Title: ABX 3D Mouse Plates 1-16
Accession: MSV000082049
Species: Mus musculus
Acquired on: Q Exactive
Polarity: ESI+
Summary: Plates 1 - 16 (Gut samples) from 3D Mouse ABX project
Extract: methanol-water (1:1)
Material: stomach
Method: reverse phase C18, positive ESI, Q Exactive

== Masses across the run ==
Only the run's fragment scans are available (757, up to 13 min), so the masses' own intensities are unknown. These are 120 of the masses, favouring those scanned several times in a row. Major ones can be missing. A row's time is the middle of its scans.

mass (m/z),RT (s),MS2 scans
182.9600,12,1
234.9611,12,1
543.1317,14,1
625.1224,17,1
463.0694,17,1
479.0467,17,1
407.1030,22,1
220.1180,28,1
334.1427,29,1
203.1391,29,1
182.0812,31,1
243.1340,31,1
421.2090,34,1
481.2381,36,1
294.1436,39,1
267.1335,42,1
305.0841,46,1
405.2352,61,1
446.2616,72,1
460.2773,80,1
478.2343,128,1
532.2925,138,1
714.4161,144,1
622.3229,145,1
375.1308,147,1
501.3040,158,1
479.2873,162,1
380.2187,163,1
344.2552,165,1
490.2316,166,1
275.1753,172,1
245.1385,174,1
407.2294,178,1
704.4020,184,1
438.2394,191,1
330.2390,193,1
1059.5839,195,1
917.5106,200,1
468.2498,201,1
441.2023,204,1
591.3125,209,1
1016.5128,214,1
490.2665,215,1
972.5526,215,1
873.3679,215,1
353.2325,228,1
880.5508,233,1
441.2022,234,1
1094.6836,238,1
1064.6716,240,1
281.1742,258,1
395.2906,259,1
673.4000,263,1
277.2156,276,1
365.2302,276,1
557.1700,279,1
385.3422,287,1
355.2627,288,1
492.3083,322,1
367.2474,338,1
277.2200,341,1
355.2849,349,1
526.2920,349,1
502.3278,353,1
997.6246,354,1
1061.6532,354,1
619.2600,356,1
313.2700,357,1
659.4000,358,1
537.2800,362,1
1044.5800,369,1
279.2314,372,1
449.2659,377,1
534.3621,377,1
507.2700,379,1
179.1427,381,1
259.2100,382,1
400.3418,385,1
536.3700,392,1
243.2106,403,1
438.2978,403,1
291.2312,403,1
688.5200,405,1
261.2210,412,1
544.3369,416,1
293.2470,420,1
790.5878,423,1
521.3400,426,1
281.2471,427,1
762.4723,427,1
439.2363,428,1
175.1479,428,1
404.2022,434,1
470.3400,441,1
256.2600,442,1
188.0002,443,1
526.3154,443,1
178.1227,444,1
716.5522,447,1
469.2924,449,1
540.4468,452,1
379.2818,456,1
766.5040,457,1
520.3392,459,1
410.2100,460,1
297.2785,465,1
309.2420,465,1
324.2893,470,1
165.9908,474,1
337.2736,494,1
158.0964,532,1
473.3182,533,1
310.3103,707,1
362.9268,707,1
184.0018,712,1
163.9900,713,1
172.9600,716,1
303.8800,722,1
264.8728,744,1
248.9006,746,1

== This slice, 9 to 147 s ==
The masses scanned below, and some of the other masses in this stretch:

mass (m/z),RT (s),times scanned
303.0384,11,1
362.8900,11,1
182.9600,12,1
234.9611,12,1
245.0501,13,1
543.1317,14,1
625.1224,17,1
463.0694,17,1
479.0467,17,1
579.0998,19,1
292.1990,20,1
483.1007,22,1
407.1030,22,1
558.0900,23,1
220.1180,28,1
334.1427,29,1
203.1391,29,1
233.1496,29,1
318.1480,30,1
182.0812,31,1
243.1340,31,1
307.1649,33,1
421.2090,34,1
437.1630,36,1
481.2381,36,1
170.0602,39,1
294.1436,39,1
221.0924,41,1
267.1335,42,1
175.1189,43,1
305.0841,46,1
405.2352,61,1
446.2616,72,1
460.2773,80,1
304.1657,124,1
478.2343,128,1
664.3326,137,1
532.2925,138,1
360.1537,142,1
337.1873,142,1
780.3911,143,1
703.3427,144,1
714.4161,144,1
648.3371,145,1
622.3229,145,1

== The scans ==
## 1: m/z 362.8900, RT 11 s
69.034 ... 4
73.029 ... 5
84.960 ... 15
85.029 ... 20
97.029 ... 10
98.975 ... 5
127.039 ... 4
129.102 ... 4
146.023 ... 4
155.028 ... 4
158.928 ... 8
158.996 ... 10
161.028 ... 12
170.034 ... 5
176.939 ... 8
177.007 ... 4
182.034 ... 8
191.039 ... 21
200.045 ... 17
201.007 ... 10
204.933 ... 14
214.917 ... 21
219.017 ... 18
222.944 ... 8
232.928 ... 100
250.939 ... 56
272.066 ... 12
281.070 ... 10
Reads as inorganic or metal-containing ion. A better scan would help confirm this. Estimated probability 0.77.

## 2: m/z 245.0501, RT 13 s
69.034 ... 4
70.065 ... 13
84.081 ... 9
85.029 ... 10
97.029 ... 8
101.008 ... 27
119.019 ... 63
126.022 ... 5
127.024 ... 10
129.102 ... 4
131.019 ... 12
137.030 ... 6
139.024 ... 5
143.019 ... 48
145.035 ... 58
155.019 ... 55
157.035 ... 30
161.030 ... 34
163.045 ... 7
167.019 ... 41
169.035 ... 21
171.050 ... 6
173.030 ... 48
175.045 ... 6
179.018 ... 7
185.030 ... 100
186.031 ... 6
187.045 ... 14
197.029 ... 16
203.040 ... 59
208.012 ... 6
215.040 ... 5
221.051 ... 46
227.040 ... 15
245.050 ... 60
Neutral losses: H2O to 227.040, C2H2O to 203.040, C2H4O2 to 185.030. Formula: undetermined. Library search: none.

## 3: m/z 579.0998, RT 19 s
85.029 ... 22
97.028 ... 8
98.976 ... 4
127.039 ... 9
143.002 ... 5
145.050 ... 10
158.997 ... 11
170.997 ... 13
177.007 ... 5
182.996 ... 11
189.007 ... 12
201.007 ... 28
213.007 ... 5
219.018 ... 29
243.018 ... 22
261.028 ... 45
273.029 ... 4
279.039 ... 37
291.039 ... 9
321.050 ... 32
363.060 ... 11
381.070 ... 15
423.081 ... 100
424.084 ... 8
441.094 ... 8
Fragments with one fitting formula: 145.050 C6H9O4+, 127.039 C6H7O3+, 97.028 C5H5O2+, 85.029 C4H5O2+. Formula: undetermined. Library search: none.

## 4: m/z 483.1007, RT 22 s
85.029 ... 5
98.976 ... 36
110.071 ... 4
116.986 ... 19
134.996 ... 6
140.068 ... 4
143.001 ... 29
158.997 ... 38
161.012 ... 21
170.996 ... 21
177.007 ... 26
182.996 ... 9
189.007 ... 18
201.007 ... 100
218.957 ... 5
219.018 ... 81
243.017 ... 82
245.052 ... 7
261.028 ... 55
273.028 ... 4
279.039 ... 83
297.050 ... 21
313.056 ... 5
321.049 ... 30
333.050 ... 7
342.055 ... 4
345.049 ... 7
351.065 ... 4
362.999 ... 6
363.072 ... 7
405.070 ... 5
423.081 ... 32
Neutral losses: C2H4O2 to 423.081, C6H10O5 to 321.049, C12H20O10 to 158.997. Formula: undetermined. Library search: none.

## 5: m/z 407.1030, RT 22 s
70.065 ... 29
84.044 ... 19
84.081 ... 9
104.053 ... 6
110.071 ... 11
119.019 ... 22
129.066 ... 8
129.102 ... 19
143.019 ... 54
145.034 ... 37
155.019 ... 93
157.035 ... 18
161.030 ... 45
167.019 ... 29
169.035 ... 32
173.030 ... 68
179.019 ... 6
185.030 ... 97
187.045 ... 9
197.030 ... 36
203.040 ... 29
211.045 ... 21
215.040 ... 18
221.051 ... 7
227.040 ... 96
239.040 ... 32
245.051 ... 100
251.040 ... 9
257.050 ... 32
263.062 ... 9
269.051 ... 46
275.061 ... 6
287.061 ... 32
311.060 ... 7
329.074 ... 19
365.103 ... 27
Neutral losses: C6H10O5 to 245.051, C6H12O6 to 227.040. Fragments with one fitting formula: 129.102 C6H13N2O+, 129.066 C5H9N2O2+, 110.071 C5H8N3+, 84.081 C5H10N+, 84.044 C4H6NO+, 70.065 C4H8N+. Often a marker: 84.044 (glutamate or glutamine fragment), 70.065 (proline immonium); isomers are possible. Formula: undetermined. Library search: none.

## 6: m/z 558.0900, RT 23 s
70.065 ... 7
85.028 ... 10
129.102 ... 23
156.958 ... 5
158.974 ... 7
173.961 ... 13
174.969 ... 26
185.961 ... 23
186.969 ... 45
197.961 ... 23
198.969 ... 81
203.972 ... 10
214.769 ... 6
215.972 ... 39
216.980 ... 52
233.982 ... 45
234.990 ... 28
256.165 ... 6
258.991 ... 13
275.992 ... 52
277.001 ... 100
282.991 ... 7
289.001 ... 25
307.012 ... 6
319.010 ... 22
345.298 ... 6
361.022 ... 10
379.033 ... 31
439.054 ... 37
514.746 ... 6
Fragments with one fitting formula: 129.102 C6H13N2O+, 85.028 C4H5O2+, 70.065 C4H8N+. Formula: undetermined. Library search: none.

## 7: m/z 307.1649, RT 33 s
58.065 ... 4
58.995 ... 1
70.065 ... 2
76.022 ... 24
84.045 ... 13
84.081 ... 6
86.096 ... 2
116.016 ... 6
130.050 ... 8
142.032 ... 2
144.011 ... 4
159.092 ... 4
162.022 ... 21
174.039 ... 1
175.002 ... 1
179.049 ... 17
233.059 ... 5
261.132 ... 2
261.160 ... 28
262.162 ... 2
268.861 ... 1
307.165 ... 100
Tentative composition C16H23N2O4+. Estimated probability 0.77.
Fragment ions: 307.165 C16H23N2O4+ precursor; 261.160 C15H21N2O2+ (CH2O2 lost); 179.049 C13H7O+; 159.092 C10H11N2+ (C6H12O4 lost); 130.050 C5H8NO3+ (C11H15NO lost); 86.096 C5H12N+; 84.081 C5H10N+; 84.045 C4H6NO+; 70.065 C4H8N+; 58.065 C3H8N+

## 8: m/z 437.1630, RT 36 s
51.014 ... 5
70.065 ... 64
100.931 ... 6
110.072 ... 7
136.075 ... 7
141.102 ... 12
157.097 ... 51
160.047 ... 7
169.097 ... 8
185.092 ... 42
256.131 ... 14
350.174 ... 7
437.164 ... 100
Fragments with one fitting formula: 169.097 C8H13N2O2+, 157.097 C7H13N2O2+, 141.102 C7H13N2O+, 110.072 C5H8N3+, 70.065 C4H8N+. Often a marker: 70.065 (proline immonium); isomers are possible. Tentative formulas, best first: C15H29N6O5S2+ 0.11. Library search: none.

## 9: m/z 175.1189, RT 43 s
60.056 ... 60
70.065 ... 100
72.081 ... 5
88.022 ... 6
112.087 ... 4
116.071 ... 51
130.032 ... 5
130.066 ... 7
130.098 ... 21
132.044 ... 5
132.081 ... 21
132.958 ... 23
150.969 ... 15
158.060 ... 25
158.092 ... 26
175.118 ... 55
Likely Arginine, NC(N)=NCCCC(N)C(=O)O (C6H14N4O2, [M+H]+). Estimated probability 0.77. Likely class: Carboxylic acids and derivatives. A better scan would help confirm this.
Chance of each structure for C6H14N4O2 [M+H]+: 0.77 Arginine, NC(N)=NCCCC(N)C(=O)O; 0.23 not listed
Fragment ions: 175.118 C6H15N4O2+ precursor; 158.092 C6H12N3O2+ (NH3 lost); 130.098 C5H12N3O+ (CH3NO lost); 116.071 C5H10NO2+ (CH5N3 lost); 112.087 C5H10N3+ (CH5NO2 lost); 72.081 C4H10N+ (C2H5N3O2 lost); 70.065 C4H8N+ (C2H7N3O2 lost)

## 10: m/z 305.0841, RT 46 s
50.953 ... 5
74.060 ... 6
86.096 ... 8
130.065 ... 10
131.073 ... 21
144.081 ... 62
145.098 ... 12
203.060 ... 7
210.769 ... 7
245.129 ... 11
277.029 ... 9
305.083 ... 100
Fragments with one fitting formula: 86.096 C5H12N+, 74.060 C3H8NO+. Formula: undetermined. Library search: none.

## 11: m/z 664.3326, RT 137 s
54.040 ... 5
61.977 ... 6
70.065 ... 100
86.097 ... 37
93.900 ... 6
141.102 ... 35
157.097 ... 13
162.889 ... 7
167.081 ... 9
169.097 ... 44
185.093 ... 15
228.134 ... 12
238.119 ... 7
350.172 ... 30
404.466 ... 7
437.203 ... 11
Likely formula C30H45N7O10 ([M+H]+, ion C30H46N7O10+). Estimated probability 0.89.
Chance of each structure for C30H45N7O10 [M+H]+: 0.17 CC(C)CC(N)C(=O)NC(CC(N)=O)C(=O)NC(CO)C(=O)N1CCCC1C(=O)NC(C)C(=O)NC(Cc1ccc(O)cc1)C(=O)O (in silico); 0.83 not listed
Fragment ions: 437.203 C20H29N4O7+; 238.119 C11H16N3O3+; 228.134 C10H18N3O3+; 185.093 C8H13N2O3+; 169.097 C8H13N2O2+; 167.081 C8H11N2O2+; 157.097 C7H13N2O2+; 141.102 C7H13N2O+; 86.097 C5H12N+; 70.065 C4H8N+

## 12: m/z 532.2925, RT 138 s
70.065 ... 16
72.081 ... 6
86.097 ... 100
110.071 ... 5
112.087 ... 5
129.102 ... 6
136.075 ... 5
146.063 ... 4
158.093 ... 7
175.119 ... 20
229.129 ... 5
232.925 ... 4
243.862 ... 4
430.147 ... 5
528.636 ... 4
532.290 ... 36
Tentative composition C22H42N7O6S+. Estimated probability 0.73.
Fragment ions: 532.290 C22H42N7O6S+ precursor; 229.129 C9H17N4O3+; 175.119 C6H15N4O2+; 158.093 C6H12N3O2+; 146.063 C6H12NOS+; 136.075 C8H10NO+; 129.102 C6H13N2O+; 112.087 C5H10N3+; 110.071 C5H8N3+; 86.097 C5H12N+; 72.081 C4H10N+; 70.065 C4H8N+

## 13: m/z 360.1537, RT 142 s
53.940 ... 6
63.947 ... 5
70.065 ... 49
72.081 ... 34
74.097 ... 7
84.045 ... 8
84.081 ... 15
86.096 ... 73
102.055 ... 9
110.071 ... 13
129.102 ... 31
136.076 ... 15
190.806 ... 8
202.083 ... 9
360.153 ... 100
Fragments with one fitting formula: 136.076 C8H10NO+, 129.102 C6H13N2O+, 110.071 C5H8N3+, 102.055 C4H8NO2+, 86.096 C5H12N+, 84.081 C5H10N+, 84.045 C4H6NO+, 74.097 C4H12N+, 72.081 C4H10N+, 70.065 C4H8N+. Often a marker: 136.076 (tyrosine immonium), 110.071 (histidine immonium), 86.096 (leucine or isoleucine immonium); isomers are possible. Tentative formulas, best first: C18H22N3O5+ 0.10. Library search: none.

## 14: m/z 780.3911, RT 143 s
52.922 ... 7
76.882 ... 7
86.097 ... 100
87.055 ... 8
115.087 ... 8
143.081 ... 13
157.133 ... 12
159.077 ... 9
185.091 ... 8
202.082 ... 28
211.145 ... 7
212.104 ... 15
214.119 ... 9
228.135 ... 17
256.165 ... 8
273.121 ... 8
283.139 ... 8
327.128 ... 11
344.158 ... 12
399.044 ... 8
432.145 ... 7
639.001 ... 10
Tentative composition C34H54N9O12+. Estimated probability 0.58.
Fragment ions: 327.128 C12H23O10+; 283.139 C11H23O8+; 273.121 C11H13N8O+; 256.165 C12H22N3O3+; 228.135 C10H18N3O3+; 214.119 C9H16N3O3+; 212.104 C9H14N3O3+; 211.145 C11H19N2O2+; 202.082 C7H12N3O4+; 159.077 C6H11N2O3+; 157.133 C8H17N2O+; 143.081 C6H11N2O2+; 115.087 C5H11N2O+; 87.055 C3H7N2O+; 86.097 C5H12N+

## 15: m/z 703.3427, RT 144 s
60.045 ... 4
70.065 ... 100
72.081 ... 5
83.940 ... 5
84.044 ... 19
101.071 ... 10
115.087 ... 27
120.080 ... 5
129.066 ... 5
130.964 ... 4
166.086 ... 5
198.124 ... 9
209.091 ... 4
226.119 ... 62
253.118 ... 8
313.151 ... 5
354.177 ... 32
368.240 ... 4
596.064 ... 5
Fragments with one fitting formula: 129.066 C5H9N2O2+, 115.087 C5H11N2O+, 101.071 C4H9N2O+, 84.044 C4H6NO+, 70.065 C4H8N+. Often a marker: 84.044 (glutamate or glutamine fragment), 70.065 (proline immonium); isomers are possible. Formula: undetermined. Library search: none.

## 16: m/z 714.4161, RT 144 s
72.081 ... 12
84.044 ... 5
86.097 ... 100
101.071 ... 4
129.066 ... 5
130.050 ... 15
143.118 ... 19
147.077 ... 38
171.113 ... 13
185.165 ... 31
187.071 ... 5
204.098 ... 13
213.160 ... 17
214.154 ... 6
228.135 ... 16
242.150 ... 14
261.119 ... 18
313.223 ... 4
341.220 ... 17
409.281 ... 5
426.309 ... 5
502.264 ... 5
Tentative composition C31H56N9O10+. Estimated probability 0.69.
Fragment ions: 313.223 C15H29N4O3+; 261.119 C9H17N4O5+; 242.150 C11H20N3O3+; 228.135 C10H18N3O3+; 214.154 C10H20N3O2+; 213.160 C11H21N2O2+; 204.098 C7H14N3O4+; 187.071 C7H11N2O4+; 185.165 C10H21N2O+; 171.113 C8H15N2O2+; 147.077 C5H11N2O3+; 143.118 C7H15N2O+; 130.050 C5H8NO3+; 129.066 C5H9N2O2+; 101.071 C4H9N2O+; 86.097 C5H12N+; 84.044 C4H6NO+; 72.081 C4H10N+

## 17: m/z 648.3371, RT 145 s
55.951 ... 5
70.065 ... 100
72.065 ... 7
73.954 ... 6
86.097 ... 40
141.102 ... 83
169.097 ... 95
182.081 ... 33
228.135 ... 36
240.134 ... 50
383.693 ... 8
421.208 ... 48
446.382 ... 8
Likely formula C30H45N7O9 ([M+H]+, ion C30H46N7O9+). Estimated probability 0.90.
Chance of each structure for C30H45N7O9 [M+H]+: 0.15 CC(C)CC(N)C(=O)NC(CC(N)=O)C(=O)N1CCCC1C(=O)NC(C)C(=O)NC(C)C(=O)NC(Cc1ccc(O)cc1)C(=O)O (in silico); 0.85 not listed
Fragment ions: 421.208 C20H29N4O6+; 240.134 C11H18N3O3+; 228.135 C10H18N3O3+; 182.081 C9H12NO3+; 169.097 C8H13N2O2+; 141.102 C7H13N2O+; 86.097 C5H12N+; 70.065 C4H8N+

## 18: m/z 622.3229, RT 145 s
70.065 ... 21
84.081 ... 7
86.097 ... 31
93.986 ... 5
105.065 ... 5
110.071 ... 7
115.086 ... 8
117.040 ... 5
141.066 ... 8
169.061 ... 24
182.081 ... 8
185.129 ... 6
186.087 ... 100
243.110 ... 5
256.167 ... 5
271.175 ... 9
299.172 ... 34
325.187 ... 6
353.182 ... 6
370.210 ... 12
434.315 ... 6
Fragments with one fitting formula: 169.061 C7H9N2O3+, 141.066 C6H9N2O2+, 115.086 C5H11N2O+, 110.071 C5H8N3+, 86.097 C5H12N+, 84.081 C5H10N+, 70.065 C4H8N+. Often a marker: 86.097 (leucine or isoleucine immonium), 70.065 (proline immonium); isomers are possible. Formula: undetermined. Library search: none.

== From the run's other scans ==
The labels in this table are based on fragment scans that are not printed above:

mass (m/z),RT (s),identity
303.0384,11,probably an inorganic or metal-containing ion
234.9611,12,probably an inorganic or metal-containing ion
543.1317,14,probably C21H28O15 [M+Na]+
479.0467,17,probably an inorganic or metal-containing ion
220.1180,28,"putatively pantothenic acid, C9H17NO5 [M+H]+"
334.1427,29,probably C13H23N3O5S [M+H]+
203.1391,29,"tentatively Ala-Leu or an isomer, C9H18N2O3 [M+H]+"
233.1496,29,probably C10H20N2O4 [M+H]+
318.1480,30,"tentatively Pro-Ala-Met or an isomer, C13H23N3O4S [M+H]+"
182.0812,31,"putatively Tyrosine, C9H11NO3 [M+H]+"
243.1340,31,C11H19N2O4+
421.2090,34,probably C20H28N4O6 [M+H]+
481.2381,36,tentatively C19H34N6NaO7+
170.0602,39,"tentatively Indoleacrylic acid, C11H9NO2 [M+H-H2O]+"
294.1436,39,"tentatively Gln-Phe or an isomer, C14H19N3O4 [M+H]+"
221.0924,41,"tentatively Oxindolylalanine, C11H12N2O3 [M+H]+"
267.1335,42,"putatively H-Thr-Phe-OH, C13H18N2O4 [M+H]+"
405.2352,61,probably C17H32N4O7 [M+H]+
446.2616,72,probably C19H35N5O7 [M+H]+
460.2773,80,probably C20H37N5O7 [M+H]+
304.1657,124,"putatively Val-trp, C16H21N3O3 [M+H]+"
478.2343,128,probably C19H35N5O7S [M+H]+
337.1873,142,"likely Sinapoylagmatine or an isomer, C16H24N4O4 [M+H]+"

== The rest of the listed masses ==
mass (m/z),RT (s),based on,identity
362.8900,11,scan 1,probably an inorganic or metal-containing ion
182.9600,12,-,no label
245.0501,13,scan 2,no label
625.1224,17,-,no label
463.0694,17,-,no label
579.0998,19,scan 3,no label
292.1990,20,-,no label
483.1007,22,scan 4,no label
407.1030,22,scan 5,no label
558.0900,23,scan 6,no label
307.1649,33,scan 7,tentatively C16H23N2O4+
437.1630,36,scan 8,no label
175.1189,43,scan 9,"likely Arginine, C6H14N4O2 [M+H]+"
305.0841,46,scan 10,no label
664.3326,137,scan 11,probably C30H45N7O10 [M+H]+
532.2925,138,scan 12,tentatively C22H42N7O6S+
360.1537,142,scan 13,no label
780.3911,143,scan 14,tentatively C34H54N9O12+
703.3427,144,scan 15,no label
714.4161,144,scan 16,tentatively C31H56N9O10+
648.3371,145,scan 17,probably C30H45N7O9 [M+H]+
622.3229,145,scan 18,no label